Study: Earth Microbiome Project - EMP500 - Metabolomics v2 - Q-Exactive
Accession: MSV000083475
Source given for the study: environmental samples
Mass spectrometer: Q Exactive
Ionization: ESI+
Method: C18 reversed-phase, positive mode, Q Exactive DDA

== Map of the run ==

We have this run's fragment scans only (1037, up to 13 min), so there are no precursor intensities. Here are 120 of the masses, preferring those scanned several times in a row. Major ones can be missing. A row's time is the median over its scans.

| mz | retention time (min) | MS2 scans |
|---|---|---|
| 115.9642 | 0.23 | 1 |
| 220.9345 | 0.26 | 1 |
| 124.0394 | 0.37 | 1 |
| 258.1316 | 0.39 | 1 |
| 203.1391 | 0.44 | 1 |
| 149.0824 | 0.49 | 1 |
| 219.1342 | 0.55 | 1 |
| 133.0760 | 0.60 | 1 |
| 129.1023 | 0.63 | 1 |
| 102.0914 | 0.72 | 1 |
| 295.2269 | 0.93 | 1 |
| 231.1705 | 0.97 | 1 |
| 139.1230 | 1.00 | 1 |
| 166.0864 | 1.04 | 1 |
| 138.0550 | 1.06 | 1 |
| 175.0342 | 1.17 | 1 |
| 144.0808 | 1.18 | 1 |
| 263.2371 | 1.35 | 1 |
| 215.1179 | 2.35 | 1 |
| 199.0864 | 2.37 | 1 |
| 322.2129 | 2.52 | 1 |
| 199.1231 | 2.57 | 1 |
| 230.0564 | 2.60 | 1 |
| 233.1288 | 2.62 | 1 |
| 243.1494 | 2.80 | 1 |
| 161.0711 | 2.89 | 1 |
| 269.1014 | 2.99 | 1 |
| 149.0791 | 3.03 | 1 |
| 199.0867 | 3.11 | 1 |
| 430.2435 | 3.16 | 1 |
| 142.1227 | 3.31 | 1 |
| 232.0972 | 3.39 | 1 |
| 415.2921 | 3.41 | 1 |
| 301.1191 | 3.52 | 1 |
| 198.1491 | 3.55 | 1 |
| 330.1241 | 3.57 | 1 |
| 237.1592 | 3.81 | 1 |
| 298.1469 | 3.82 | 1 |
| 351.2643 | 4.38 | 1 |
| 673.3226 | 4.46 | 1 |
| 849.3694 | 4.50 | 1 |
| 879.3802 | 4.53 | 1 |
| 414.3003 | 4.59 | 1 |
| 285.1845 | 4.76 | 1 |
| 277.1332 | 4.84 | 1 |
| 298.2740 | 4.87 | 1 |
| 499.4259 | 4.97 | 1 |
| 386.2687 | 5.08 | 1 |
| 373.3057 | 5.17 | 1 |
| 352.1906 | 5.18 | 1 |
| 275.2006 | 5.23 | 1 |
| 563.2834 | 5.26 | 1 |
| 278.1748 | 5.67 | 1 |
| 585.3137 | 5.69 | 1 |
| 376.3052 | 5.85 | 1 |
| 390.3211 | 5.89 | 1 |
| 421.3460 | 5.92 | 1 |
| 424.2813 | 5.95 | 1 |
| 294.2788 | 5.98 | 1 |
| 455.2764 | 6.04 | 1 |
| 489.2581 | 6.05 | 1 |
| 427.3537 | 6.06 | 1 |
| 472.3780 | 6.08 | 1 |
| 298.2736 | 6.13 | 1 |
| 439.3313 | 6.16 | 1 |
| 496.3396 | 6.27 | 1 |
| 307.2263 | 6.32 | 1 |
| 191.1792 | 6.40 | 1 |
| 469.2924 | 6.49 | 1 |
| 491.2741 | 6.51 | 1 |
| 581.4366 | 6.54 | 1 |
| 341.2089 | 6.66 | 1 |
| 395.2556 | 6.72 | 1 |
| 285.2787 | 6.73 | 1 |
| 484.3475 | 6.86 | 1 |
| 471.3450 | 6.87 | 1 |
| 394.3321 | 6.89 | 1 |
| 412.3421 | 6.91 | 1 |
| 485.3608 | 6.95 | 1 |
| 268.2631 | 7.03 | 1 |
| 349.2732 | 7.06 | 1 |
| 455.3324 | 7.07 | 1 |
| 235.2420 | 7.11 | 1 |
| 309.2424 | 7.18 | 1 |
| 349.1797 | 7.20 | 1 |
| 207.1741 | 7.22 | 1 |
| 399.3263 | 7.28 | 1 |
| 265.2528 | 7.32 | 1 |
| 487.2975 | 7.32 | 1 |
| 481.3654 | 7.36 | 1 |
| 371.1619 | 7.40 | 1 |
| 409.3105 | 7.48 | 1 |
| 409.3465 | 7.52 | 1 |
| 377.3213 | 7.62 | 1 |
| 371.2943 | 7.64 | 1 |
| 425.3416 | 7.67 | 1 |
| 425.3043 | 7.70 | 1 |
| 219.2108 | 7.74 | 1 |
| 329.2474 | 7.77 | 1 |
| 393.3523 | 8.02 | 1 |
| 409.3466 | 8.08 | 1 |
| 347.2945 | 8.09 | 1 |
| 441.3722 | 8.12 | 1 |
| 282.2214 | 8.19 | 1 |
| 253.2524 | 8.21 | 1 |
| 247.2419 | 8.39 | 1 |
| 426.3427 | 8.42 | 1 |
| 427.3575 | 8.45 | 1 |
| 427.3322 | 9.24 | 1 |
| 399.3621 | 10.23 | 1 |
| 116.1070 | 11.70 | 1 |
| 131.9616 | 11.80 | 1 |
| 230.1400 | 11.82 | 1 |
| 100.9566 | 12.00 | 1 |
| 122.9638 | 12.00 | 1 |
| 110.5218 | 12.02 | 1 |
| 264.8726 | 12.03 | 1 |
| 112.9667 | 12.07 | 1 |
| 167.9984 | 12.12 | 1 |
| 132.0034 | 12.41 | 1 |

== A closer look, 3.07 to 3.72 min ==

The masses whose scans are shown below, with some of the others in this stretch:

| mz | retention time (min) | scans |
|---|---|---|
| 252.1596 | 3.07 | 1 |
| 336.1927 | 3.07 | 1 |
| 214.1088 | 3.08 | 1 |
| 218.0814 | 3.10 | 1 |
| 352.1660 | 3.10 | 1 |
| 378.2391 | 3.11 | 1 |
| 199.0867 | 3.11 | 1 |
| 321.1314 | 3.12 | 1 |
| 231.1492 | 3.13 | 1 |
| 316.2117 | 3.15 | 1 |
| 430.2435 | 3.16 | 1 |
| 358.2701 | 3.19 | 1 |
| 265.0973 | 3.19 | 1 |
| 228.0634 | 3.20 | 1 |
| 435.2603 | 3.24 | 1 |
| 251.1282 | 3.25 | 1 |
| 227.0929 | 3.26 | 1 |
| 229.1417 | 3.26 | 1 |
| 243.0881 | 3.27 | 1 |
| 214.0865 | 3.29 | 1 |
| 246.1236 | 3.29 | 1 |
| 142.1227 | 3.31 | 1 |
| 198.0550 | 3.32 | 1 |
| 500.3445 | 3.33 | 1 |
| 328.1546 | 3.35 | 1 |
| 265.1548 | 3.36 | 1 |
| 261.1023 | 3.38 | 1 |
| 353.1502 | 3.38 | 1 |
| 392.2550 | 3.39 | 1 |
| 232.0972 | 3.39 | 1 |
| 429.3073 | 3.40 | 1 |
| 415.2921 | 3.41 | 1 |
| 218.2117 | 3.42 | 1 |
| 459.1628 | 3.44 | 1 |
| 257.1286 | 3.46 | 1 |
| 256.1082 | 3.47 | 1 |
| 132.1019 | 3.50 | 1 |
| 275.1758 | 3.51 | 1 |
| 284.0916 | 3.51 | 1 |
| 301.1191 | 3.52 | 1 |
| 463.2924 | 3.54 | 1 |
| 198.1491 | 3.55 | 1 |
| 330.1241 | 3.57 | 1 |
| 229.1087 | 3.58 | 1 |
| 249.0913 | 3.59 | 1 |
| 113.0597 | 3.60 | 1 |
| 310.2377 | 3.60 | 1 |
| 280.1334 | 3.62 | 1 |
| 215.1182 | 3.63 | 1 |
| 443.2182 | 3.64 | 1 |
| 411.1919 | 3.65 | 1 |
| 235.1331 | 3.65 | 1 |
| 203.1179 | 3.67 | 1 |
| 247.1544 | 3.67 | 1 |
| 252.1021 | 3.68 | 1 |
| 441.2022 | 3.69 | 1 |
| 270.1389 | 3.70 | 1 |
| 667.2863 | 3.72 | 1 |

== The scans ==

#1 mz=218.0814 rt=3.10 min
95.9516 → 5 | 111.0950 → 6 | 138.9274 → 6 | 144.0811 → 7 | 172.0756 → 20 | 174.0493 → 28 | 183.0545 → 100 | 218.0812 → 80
Ion formula C12H12NO3+; adduct and structure open. This scan alone may not settle the call.

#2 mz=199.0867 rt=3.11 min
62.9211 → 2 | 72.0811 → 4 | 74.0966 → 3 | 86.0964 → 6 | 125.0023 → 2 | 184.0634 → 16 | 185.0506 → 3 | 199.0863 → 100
Ion C12H11N2O+, likely [M+H]+ of C12H10N2O; structure open.

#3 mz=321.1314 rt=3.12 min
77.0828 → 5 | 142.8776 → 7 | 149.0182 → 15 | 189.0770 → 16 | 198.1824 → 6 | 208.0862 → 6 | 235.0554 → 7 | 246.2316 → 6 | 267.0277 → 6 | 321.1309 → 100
Best ion formula, uncertain: C15H22NaO6+. This scan alone may not settle the call.

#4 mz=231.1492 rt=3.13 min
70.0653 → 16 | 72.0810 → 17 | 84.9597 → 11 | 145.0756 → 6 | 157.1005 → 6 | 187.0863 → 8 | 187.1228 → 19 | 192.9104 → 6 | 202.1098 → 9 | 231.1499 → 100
Ion C14H19N2O+, likely [M+H]+ of C14H18N2O; structure open. Confidence 0.79.
Peak formulas, by exact mass:
231.1499 C14H19N2O+ (precursor)
202.1098 C12H14N2O+•
187.1228 C12H15N2+ loss of C2H4O
187.0863 C11H11N2O+ loss of C3H8
157.1005 C12H13+ loss of C2H6N2O
145.0756 C9H9N2+ loss of C5H10O
72.0810 C4H10N+ loss of C10H9NO
70.0653 C4H8N+ loss of C10H11NO

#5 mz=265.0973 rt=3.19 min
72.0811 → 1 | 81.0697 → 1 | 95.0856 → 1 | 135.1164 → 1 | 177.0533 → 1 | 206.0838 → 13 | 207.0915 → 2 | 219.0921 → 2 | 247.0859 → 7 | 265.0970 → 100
[M+H]+ of C16H12N2O2, probably Perlolyrine, OCc1ccc(-c2nccc3c2[nH]c2ccccc23)o1. Confidence 0.71.
Structure candidates for C16H12N2O2 [M+H]+, most likely first:
0.71 Perlolyrine, OCc1ccc(-c2nccc3c2[nH]c2ccccc23)o1
0.29 not listed
Peak formulas, by exact mass:
265.0970 C16H13N2O2+ (precursor)
247.0859 C16H11N2O+ loss of H2O
219.0921 C15H11N2+ loss of CH2O2
207.0915 C14H11N2+ loss of C2H2O2
206.0838 C14H10N2+•

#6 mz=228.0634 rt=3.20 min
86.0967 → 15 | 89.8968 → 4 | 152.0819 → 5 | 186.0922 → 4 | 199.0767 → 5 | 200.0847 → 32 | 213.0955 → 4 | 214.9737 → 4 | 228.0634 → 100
Ion formula C11H11NNaO3+; adduct and structure open. Another ion of the same compound would help confirm this.

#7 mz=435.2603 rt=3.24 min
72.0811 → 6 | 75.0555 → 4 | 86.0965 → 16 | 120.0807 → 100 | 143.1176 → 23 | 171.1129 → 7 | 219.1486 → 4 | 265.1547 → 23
Ion C22H35N4O5+, likely [M+H]+ of C22H34N4O5; structure open. Confidence 0.99.
Peak formulas, by exact mass:
265.1547 C14H21N2O3+ loss of C8H14N2O2
219.1486 C13H19N2O+
171.1129 C8H15N2O2+
143.1176 C7H15N2O+
120.0807 C8H10N+
86.0965 C5H12N+
75.0555 C2H7N2O+
72.0811 C4H10N+

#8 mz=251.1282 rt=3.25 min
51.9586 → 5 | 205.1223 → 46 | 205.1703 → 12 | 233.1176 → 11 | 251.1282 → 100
Tentatively Trolox, Cc1c(C)c2c(c(C)c1O)CCC(C)(C(=O)O)O2 or a related isomer (C14H18O4, [M+H]+). Confidence 0.52.
Structure candidates for C14H18O4 [M+H]+, most likely first:
0.48 Trolox, Cc1c(C)c2c(c(C)c1O)CCC(C)(C(=O)O)O2
0.05 Cc1c(C)c2c(c(C)c1O)C(C(=O)O)C(C)(C)O2
0.04 5-(2,5-dimethoxyphenyl)-3-ethyloxolan-2-one, CCC1CC(c2cc(OC)ccc2OC)OC1=O
0.43 not listed
Peak formulas, by exact mass:
251.1282 C14H19O4+ (precursor)
233.1176 C14H17O3+ loss of H2O
205.1223 C13H17O2+ loss of CH2O2

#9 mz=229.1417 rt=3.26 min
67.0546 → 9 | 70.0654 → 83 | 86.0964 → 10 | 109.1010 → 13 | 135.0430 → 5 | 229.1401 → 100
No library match. No formula scored well. By mass alone: 109.1010 C8H13+, 86.0964 C5H12N+, 70.0654 C4H8N+.

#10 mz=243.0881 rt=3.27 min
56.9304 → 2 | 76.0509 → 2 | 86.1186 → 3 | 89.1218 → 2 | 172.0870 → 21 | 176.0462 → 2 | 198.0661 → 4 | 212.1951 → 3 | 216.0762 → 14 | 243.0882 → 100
[M+H]+ of C12H10N4O2, probably lumichrome, Cc1cc2nc3[nH]c(=O)[nH]c(=O)c3nc2cc1C. Confidence 0.79. Likely class: Pteridines and derivatives.
Structure candidates for C12H10N4O2 [M+H]+, most likely first:
0.79 lumichrome, Cc1cc2nc3[nH]c(=O)[nH]c(=O)c3nc2cc1C
0.05 Cc1cc2nc3[nH]c(=O)c(=O)[nH]c3nc2cc1C
0.16 not listed
Peak formulas, by exact mass:
243.0882 C12H11N4O2+ (precursor)
216.0762 C11H10N3O2+ loss of HCN
198.0661 C11H8N3O+ loss of CH3NO
176.0462 C8H6N3O2+ loss of C4H5N
172.0870 C10H10N3+ loss of C2HNO2

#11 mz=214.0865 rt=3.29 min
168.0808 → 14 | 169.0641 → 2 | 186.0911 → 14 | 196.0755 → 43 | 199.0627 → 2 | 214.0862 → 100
Ion C13H12NO2+, likely [M+H]+ of C13H11NO2; structure open. Confidence 0.93.
Structure candidates for C13H11NO2 [M+H]+, most likely first:
0.06 3-(2-oxocyclopentylidene)-1H-indol-2-one, O=C1CCCC1=C1C(=O)Nc2ccccc21
0.03 3,3-dimethylpyrrolo[1,2-b]isoindole-2,5-dione, CC1(C)C(=O)C=C2c3ccccc3C(=O)N21
0.03 CC=CC1=C(N)c2ccccc2C(=O)C1=O (in silico)
0.88 not listed
Peak formulas, by exact mass:
214.0862 C13H12NO2+ (precursor)
196.0755 C13H10NO+ loss of H2O
186.0911 C12H12NO+ loss of CO
169.0641 C12H9O+ loss of CH3NO
168.0808 C12H10N+ loss of CH2O2

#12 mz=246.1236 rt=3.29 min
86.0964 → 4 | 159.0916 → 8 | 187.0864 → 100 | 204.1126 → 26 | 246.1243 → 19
Ion C13H16N3O2+, likely [M+H]+ of C13H15N3O2; structure open. Confidence 0.91.
Peak formulas, by exact mass:
246.1243 C13H16N3O2+ (precursor)
204.1126 C11H14N3O+ loss of C2H2O
187.0864 C11H11N2O+ loss of C2H5NO
159.0916 C10H11N2+ loss of C3H5NO2
86.0964 C5H12N+ loss of C8H4N2O2

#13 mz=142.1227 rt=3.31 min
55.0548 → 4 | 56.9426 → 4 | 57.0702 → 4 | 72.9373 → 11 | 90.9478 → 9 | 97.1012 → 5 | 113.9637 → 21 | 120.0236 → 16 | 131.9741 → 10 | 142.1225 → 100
Reads as inorganic or metal-containing ion. Confidence 0.80.

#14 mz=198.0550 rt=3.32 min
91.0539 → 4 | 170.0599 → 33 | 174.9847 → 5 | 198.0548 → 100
Ion C12H8NO2+, likely [M+H]+ of C12H7NO2; structure open. Confidence 0.81.
Peak formulas, by exact mass:
198.0548 C12H8NO2+ (precursor)
170.0599 C11H8NO+ loss of CO

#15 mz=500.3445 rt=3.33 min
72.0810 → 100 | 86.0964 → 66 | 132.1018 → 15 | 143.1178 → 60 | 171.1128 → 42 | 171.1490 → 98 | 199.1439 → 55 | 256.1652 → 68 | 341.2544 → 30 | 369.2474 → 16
Ion C24H46N5O6+, likely [M+H]+ of C24H45N5O6; structure open. Confidence 0.75.
Structure candidates for C24H45N5O6 [M+H]+, most likely first:
0.08 CCC(C)C(NC(=O)C(NC(=O)C(NC(=O)C(NC(=O)C(C)N)C(C)C)C(C)C)C(C)C)C(=O)O (in silico)
0.04 CCC(C)C(NC(=O)C(C)NC(=O)C(NC(=O)C(N)C(C)C)C(C)C)C(=O)NC(C(=O)O)C(C)C (in silico)
0.88 not listed
Peak formulas, by exact mass:
341.2544 C17H33N4O3+ loss of C7H13NO3
256.1652 C12H22N3O3+
199.1439 C10H19N2O2+
171.1490 C9H19N2O+
171.1128 C8H15N2O2+
143.1178 C7H15N2O+
132.1018 C6H14NO2+
86.0964 C5H12N+
72.0810 C4H10N+

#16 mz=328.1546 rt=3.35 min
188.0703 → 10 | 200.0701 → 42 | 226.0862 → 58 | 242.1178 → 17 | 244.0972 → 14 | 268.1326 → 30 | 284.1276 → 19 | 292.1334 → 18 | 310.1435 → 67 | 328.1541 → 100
Ion C19H22NO4+, likely [M+H]+ of C19H21NO4; structure open. Confidence 0.82.
Structure candidates for C19H21NO4 [M+H]+, most likely first:
0.18 Citridone H, CC=C(C)C1Oc2[nH]cc(-c3ccccc3)c(=O)c2C(O)C1(C)O
0.16 CC(=CC1(C)c2c(O)ncc(-c3ccccc3)c2OC1O)C(C)O
0.10 Citridone I, CC=C(C)C(O)C1(C)c2c(c(-c3ccccc3)c[nH]c2=O)OC1O
0.56 not listed
Peak formulas, by exact mass:
328.1541 C19H22NO4+ (precursor)
310.1435 C19H20NO3+ loss of H2O
292.1334 C19H18NO2+ loss of 2 H2O
284.1276 C17H18NO3+ loss of C2H4O
268.1326 C17H18NO2+ loss of C2H4O2
244.0972 C14H14NO3+ loss of C5H8O
242.1178 C15H16NO2+ loss of C4H6O2
226.0862 C14H12NO2+ loss of C5H10O2
200.0701 C12H10NO2+ loss of C7H12O2
188.0703 C11H10NO2+ loss of C8H12O2

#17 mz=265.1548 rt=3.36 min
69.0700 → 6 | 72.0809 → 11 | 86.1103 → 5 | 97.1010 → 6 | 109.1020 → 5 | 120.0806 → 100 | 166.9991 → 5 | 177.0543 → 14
Likely Phenylalanylvaline, CC(C)C(NC(=O)C(N)Cc1ccccc1)C(=O)O or a close isomer (C14H20N2O3, [M+H]+). Confidence 0.79.
Structure candidates for C14H20N2O3 [M+H]+, most likely first:
0.49 Phenylalanylvaline, CC(C)C(NC(=O)C(N)Cc1ccccc1)C(=O)O
0.51 not listed
Peak formulas, by exact mass:
177.0543 C10H9O3+ loss of C4H12N2
120.0806 C8H10N+ loss of C6H11NO3
109.1020 C8H13+ loss of C6H8N2O3
97.1010 C7H13+ loss of C7H8N2O3
72.0809 C4H10N+ loss of C10H11NO3
69.0700 C5H9+ loss of C9H12N2O3

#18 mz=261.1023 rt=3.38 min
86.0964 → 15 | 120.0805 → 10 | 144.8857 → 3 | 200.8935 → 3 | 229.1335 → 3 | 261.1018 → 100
Best ion formula, uncertain: C17H13N2O+.

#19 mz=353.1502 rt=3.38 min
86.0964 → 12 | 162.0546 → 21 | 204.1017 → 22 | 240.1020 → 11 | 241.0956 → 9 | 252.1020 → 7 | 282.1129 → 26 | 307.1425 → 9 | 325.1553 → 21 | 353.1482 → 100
Best ion formula, uncertain: C20H21N2O4+. This scan alone may not settle the call. Confidence 0.84.
Peak formulas, by exact mass:
353.1482 C20H21N2O4+ (precursor)
325.1553 C19H21N2O3+ loss of CO
282.1129 C17H16NO3+ loss of C3H5NO
252.1020 C16H14NO2+ loss of C4H7NO2
240.1020 C15H14NO2+ loss of C5H7NO2
204.1017 C12H14NO2+ loss of C8H7NO2
162.0546 C9H8NO2+ loss of C11H13NO2
86.0964 C5H12N+

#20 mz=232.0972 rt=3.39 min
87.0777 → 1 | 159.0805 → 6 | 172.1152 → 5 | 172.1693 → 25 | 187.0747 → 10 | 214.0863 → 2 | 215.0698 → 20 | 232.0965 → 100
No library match. No formula scored well. Losses from the precursor: NH3 to 215.0698, CH3NO to 187.0747.

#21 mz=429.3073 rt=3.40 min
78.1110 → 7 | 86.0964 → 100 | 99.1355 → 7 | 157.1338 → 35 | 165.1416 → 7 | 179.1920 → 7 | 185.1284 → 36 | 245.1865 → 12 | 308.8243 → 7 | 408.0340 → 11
Ion C21H41N4O5+, likely [M+H]+ of C21H40N4O5; structure open. Confidence 0.96.
Structure candidates for C21H40N4O5 [M+H]+, most likely first:
0.09 CC(C)CC(NC(=O)C(CC(C)C)NC(=O)C(CC(C)C)NC(=O)C(C)N)C(=O)O (in silico)
0.03 CCC(C)C(NC(=O)C(CC(C)C)NC(=O)C(CC(C)C)NC(=O)C(C)N)C(=O)O (in silico)
0.88 not listed
Peak formulas, by exact mass:
245.1865 C12H25N2O3+ loss of C9H16N2O2
185.1284 C9H17N2O2+
157.1338 C8H17N2O+
86.0964 C5H12N+

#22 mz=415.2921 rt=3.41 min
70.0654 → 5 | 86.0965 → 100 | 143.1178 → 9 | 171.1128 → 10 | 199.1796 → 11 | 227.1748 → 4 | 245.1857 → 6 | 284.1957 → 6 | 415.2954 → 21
Ion C20H39N4O5+, likely [M+H]+ of C20H38N4O5; structure open. Confidence 0.97.
Peak formulas, by exact mass:
415.2954 C20H39N4O5+ (precursor)
245.1857 C12H25N2O3+ loss of C8H14N2O2
227.1748 C12H23N2O2+ loss of C8H16N2O3
199.1796 C11H23N2O+
171.1128 C8H15N2O2+
143.1178 C7H15N2O+
86.0965 C5H12N+
70.0654 C4H8N+

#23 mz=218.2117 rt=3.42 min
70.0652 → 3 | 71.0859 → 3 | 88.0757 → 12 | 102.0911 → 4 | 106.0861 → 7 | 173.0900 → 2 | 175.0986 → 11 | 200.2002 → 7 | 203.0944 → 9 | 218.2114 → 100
Tentatively 2-[2-hydroxyethyl(octyl)amino]ethanol, CCCCCCCCN(CCO)CCO (C12H27NO2, [M+H]+). Confidence 0.54.
Structure candidates, most likely first:
0.54 2-[2-hydroxyethyl(octyl)amino]ethanol, CCCCCCCCN(CCO)CCO as [M+H]+
0.07 Dodecanoic acid, CCCCCCCCCCCC(=O)O as [M+NH4]+
0.39 not listed
Peak formulas, by exact mass:
218.2114 C12H28NO2+ (precursor)
200.2002 C12H26NO+ loss of H2O
106.0861 C4H12NO2+ loss of C8H16
102.0911 C5H12NO+ loss of C7H16O
88.0757 C4H10NO+ loss of C8H18O
71.0859 C5H11+ loss of C7H17NO2
70.0652 C4H8N+

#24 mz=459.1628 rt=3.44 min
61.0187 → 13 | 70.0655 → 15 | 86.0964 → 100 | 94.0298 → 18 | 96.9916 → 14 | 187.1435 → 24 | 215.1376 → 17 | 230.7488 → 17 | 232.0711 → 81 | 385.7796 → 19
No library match. No formula scored well. By mass alone: 86.0964 C5H12N+, 70.0655 C4H8N+.

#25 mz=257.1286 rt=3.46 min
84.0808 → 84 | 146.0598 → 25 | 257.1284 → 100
Ion formula C15H17N2O2+; adduct and structure open. Confidence 0.97.
Peak formulas, by exact mass:
257.1284 C15H17N2O2+ (precursor)
146.0598 C9H8NO+ loss of C6H9NO
84.0808 C5H10N+ loss of C10H7NO2

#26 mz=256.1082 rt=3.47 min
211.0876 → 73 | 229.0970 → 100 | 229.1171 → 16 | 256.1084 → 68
Best ion formula, uncertain: C14H14N3O2+. Confidence 0.85.
Peak formulas, by exact mass:
256.1084 C14H14N3O2+ (precursor)
229.0970 C13H13N2O2+ loss of HCN

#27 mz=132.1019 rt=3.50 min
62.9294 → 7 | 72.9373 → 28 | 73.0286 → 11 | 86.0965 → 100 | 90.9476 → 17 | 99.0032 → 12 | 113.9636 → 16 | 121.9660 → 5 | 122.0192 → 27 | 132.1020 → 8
Tentatively Leucine, CC(C)CC(N)C(=O)O or a related isomer (C6H13NO2, [M+H]+). Confidence 0.65. Likely class: Carboxylic acids and derivatives.
Peak formulas, by exact mass:
132.1020 C6H14NO2+ (precursor)
86.0965 C5H12N+ loss of CH2O2
73.0286 C3H5O2+ loss of C3H9N

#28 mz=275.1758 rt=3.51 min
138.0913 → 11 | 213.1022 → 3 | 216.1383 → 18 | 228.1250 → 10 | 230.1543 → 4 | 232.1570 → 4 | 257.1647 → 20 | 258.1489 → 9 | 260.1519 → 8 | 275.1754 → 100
Ion formula C16H23N2O2+; adduct and structure open. Confidence 0.99.
Peak formulas, by exact mass:
275.1754 C16H23N2O2+ (precursor)
260.1519 C15H20N2O2+•
258.1489 C16H20NO2+ loss of NH3
257.1647 C16H21N2O+ loss of H2O
232.1570 C14H20N2O+•
230.1543 C15H20NO+ loss of CH3NO
228.1250 C14H16N2O+•
216.1383 C14H18NO+ loss of C2H5NO
213.1022 C13H13N2O+
138.0913 C8H12NO+ loss of C8H11NO

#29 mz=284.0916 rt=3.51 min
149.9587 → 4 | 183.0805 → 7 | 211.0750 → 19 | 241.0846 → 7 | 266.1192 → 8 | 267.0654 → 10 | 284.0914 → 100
Ion formula C16H14NO4+; adduct and structure open. Confidence 0.92.
Peak formulas, by exact mass:
284.0914 C16H14NO4+ (precursor)
267.0654 C16H11O4+ loss of NH3
211.0750 C14H11O2+ loss of C2H3NO2
183.0805 C13H11O+ loss of C3H3NO3

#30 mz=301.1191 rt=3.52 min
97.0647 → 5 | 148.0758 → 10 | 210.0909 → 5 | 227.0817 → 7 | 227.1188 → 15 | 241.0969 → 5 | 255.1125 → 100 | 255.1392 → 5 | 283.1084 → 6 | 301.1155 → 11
Ion C16H17N2O4+, likely [M+H]+ of C16H16N2O4; structure open. Confidence 0.83.
Structure candidates for C16H16N2O4 [M+H]+, most likely first:
0.05 C=CC1=C(C)C(=CC2=C(C)C(=CCC(=O)O)C(=O)N2)NC1=O (in silico)
0.05 C=CC1=C(C)C(=O)NC1=CC1=C(C)C(=CCC(=O)O)C(=O)N1 (in silico)
0.90 not listed
Peak formulas, by exact mass:
301.1155 C16H17N2O4+ (precursor)
283.1084 C16H15N2O3+ loss of H2O
255.1125 C15H15N2O2+ loss of CH2O2
241.0969 C14H13N2O2+ loss of C2H4O2
227.1188 C14H15N2O+ loss of C2H2O3
227.0817 C13H11N2O2+ loss of C3H6O2
210.0909 C14H12NO+ loss of C2H5NO3
148.0758 C9H10NO+ loss of C7H7NO3
97.0647 C6H9O+

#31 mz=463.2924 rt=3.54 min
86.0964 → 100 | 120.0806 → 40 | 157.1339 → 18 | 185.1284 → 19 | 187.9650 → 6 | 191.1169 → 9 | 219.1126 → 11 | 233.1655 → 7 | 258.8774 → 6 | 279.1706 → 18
Ion C24H39N4O5+, likely [M+H]+ of C24H38N4O5; structure open. Confidence 0.98.
Peak formulas, by exact mass:
279.1706 C15H23N2O3+ loss of C9H16N2O2
233.1655 C14H21N2O+
219.1126 C12H15N2O2+
191.1169 C11H15N2O+
185.1284 C9H17N2O2+
157.1339 C8H17N2O+
120.0806 C8H10N+
86.0964 C5H12N+

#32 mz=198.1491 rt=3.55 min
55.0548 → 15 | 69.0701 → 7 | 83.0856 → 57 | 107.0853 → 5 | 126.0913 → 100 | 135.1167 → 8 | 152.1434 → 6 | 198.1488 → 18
Ion formula C11H20NO2+; adduct and structure open. Confidence 1.00.
Peak formulas, by exact mass:
198.1488 C11H20NO2+ (precursor)
152.1434 C10H18N+ loss of CH2O2
135.1167 C10H15+ loss of CH5NO2
126.0913 C7H12NO+ loss of C4H8O
107.0853 C8H11+ loss of C3H9NO2
83.0856 C6H11+ loss of C5H9NO2
69.0701 C5H9+ loss of C6H11NO2
55.0548 C4H7+ loss of C7H13NO2

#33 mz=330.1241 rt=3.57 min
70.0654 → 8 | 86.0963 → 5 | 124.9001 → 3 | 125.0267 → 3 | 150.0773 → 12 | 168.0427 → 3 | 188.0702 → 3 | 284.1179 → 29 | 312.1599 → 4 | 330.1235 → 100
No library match. No formula scored well. Losses from the precursor: CH2O2 to 284.1179. By mass alone: 150.0773 C6H8N5+, 86.0963 C5H12N+, 70.0654 C4H8N+.

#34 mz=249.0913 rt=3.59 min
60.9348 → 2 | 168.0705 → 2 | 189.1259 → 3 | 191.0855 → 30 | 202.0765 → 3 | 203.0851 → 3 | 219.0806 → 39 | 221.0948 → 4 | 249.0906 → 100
Ion formula C17H13O2+; adduct and structure open. Confidence 1.00.
Peak formulas, by exact mass:
249.0906 C17H13O2+ (precursor)
219.0806 C16H11O+ loss of CH2O
203.0851 C16H11+ loss of CH2O2
191.0855 C15H11+ loss of C2H2O2

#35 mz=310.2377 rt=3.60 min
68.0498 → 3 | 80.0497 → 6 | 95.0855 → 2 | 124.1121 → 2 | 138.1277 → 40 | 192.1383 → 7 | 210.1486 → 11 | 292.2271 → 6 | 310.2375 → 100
Ion formula C18H32NO3+; adduct and structure open. Confidence 0.99.
Peak formulas, by exact mass:
310.2375 C18H32NO3+ (precursor)
292.2271 C18H30NO2+ loss of H2O
210.1486 C12H20NO2+ loss of C6H12O
192.1383 C12H18NO+ loss of C6H14O2
138.1277 C9H16N+ loss of C9H16O3
124.1121 C8H14N+ loss of C10H18O3
95.0855 C7H11+
80.0497 C5H6N+
68.0498 C4H6N+

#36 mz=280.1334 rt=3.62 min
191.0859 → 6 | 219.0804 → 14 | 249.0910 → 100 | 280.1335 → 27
Ion formula C18H18NO2+; adduct and structure open. Confidence 1.00.
Peak formulas, by exact mass:
280.1335 C18H18NO2+ (precursor)
249.0910 C17H13O2+ loss of CH5N
219.0804 C16H11O+ loss of C2H7NO
191.0859 C15H11+ loss of C3H7NO2

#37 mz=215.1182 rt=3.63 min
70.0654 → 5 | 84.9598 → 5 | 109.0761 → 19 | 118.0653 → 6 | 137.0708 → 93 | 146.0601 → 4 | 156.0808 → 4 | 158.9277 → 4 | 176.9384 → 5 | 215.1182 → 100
Ion C13H15N2O+, likely [M+H]+ of C13H14N2O; structure open. Confidence 0.91.
Structure candidates for C13H14N2O [M+H]+, most likely first:
0.36 Butrepyrazinone, Cc1nc(Cc2ccccc2)c(=O)[nH]c1C
0.04 6-benzyl-3,5-dimethyl-1H-pyrazin-2-one, Cc1nc(C)c(=O)[nH]c1Cc1ccccc1
0.60 not listed
Peak formulas, by exact mass:
215.1182 C13H15N2O+ (precursor)
156.0808 C11H10N+ loss of C2H5NO
146.0601 C9H8NO+ loss of C4H7N
137.0708 C7H9N2O+ loss of C6H6
118.0653 C8H8N+ loss of C5H7NO
109.0761 C6H9N2+ loss of C7H6O
70.0654 C4H8N+ loss of C9H7NO

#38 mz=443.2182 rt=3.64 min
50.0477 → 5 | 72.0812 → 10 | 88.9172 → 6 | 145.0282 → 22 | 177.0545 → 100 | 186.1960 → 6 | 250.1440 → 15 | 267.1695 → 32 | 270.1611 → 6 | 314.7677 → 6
Ion formula C24H31N2O6+; adduct and structure open. Confidence 0.95. Likely class: Cinnamic acids and derivatives.
Peak formulas, by exact mass:
267.1695 C14H23N2O3+ loss of C10H8O3
250.1440 C14H20NO3+ loss of C10H11NO3
177.0545 C10H9O3+
145.0282 C9H5O2+
72.0812 C4H10N+

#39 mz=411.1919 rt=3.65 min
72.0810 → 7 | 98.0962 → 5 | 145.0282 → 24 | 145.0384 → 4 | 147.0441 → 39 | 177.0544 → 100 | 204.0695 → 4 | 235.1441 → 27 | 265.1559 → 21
[M+H]+ of C23H26N2O5, probably COc1cc(C=CC(=O)NCCCCNC(=O)C=Cc2ccc(O)cc2)ccc1O. Confidence 0.71.
Structure candidates for C23H26N2O5 [M+H]+, most likely first:
0.71 COc1cc(C=CC(=O)NCCCCNC(=O)C=Cc2ccc(O)cc2)ccc1O
0.04 Coumaroyl feruloylputrescine, COc1cc(C=CC(=O)N(CCCCN)C(=O)C=Cc2ccc(O)cc2)ccc1O
0.25 not listed
Peak formulas, by exact mass:
235.1441 C13H19N2O2+ (*NCCCCNC(=O)C=Cc1ccc(O)cc1)
177.0544 C10H9O3+ feruloyl acylium
147.0441 C9H7O2+ coumaroyl acylium
145.0282 C9H5O2+
98.0962 C6H12N+
72.0810 C4H10N+

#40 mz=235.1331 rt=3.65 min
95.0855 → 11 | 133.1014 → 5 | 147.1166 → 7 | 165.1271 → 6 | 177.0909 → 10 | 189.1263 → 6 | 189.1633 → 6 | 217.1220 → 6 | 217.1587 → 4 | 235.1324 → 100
Ion formula C14H19O3+; adduct and structure open. Confidence 0.99.
Peak formulas, by exact mass:
235.1324 C14H19O3+ (precursor)
217.1220 C14H17O2+ loss of H2O
177.0909 C11H13O2+ loss of C3H6O
165.1271 C11H17O+ loss of C3H2O2
147.1166 C11H15+ loss of C3H4O3
133.1014 C10H13+ loss of C4H6O3
95.0855 C7H11+ loss of C7H8O3

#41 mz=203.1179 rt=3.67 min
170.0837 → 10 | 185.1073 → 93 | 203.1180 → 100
Ion formula C12H15N2O+; adduct and structure open. Confidence 0.95.
Structure candidates for C12H14N2O [M+H]+, most likely first:
0.26 acloproxalap, CC(C)(O)c1nc2ccccc2cc1N
0.74 not listed
Peak formulas, by exact mass:
203.1180 C12H15N2O+ (precursor)
185.1073 C12H13N2+ loss of H2O
170.0837 C11H10N2+•

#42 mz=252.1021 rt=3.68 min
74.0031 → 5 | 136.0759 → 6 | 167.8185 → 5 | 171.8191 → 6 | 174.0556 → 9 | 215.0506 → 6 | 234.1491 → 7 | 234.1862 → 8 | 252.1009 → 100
Best ion formula, uncertain: C16H14NO2+. Another ion of the same compound would help confirm this.

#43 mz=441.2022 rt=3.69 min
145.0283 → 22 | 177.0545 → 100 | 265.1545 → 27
[M+H]+ of C24H28N2O6. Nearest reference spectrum Diferuloyl putrescine, COc1cc(C=CC(=O)NCCCCNC(=O)C=Cc2ccc(O)c(OC)c2)ccc1O; the fit is partial, so an isomer is as likely.
Peak formulas, by exact mass:
265.1545 C14H21N2O3+ loss of C10H8O3
177.0545 C10H9O3+
145.0283 C9H5O2+

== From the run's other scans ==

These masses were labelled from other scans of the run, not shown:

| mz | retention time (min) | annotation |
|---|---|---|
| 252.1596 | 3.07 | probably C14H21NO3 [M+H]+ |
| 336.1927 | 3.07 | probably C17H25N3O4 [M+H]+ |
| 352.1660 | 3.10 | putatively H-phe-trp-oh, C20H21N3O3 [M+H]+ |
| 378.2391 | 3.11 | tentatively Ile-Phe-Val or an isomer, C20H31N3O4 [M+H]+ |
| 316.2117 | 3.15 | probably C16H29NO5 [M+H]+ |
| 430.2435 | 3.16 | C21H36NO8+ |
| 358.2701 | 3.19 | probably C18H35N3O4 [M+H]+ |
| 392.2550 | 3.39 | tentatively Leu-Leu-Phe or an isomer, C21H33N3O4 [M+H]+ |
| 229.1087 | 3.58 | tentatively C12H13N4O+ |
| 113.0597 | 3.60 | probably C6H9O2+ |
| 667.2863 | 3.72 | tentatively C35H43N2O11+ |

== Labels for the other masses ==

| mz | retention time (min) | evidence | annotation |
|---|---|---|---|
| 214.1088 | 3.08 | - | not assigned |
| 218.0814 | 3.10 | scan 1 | probably C12H12NO3+ |
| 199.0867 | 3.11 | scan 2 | probably C12H10N2O [M+H]+ |
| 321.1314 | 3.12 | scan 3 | tentatively C15H22NaO6+ |
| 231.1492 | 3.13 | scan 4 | probably C14H18N2O [M+H]+ |
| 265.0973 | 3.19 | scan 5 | likely Perlolyrine, C16H12N2O2 [M+H]+ |
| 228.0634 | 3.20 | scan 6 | probably C11H11NNaO3+ |
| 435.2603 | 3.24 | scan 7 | probably C22H34N4O5 [M+H]+ |
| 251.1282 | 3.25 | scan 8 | tentatively Trolox or an isomer, C14H18O4 [M+H]+ |
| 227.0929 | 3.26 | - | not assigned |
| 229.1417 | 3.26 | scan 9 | not assigned |
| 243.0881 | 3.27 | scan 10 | likely lumichrome, C12H10N4O2 [M+H]+ |
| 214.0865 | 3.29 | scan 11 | probably C13H11NO2 [M+H]+ |
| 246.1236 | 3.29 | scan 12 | probably C13H15N3O2 [M+H]+ |
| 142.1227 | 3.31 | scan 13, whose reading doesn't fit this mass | not assigned |
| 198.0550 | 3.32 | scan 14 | probably C12H7NO2 [M+H]+ |
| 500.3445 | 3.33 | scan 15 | probably C24H45N5O6 [M+H]+ |
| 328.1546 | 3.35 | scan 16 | probably C19H21NO4 [M+H]+ |
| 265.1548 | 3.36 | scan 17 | likely Phenylalanylvaline or an isomer, C14H20N2O3 [M+H]+ |
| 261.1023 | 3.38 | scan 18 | tentatively C17H13N2O+ |
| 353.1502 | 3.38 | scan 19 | tentatively C20H21N2O4+ |
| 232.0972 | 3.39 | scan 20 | not assigned |
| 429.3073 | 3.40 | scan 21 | probably C21H40N4O5 [M+H]+ |
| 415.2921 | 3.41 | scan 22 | probably C20H38N4O5 [M+H]+ |
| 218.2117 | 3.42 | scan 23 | tentatively 2-[2-hydroxyethyl(octyl)amino]ethanol, C12H27NO2 [M+H]+, usually a lab contaminant |
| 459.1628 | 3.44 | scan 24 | not assigned |
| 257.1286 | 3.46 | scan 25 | C15H17N2O2+ |
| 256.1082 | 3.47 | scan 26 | tentatively C14H14N3O2+ |
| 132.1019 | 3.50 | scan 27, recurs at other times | tentatively Leucine or an isomer, C6H13NO2 [M+H]+ (perhaps background, or a peak's tail) |
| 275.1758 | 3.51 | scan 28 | C16H23N2O2+ |
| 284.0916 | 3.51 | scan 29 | C16H14NO4+ |
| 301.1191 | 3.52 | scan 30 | probably C16H16N2O4 [M+H]+ |
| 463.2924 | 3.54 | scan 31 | probably C24H38N4O5 [M+H]+ |
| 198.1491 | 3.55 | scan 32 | C11H20NO2+ |
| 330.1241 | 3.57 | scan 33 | not assigned |
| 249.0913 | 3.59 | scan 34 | C17H13O2+ |
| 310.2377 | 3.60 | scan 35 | C18H32NO3+ |
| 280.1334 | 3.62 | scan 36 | C18H18NO2+ |
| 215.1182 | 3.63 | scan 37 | probably C13H14N2O [M+H]+ |
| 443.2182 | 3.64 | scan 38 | C24H31N2O6+ |
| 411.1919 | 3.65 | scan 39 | likely COc1cc(C=CC(=O)NCCCCNC(=O)C=Cc2ccc(O)cc2)ccc1O, C23H26N2O5 [M+H]+ |
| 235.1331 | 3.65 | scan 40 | C14H19O3+ |
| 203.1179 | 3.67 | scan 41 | C12H15N2O+ |
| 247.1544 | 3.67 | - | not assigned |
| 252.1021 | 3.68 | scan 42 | tentatively C16H14NO2+ |
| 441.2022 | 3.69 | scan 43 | tentatively Diferuloyl putrescine or an isomer, C24H28N2O6 [M+H]+ |
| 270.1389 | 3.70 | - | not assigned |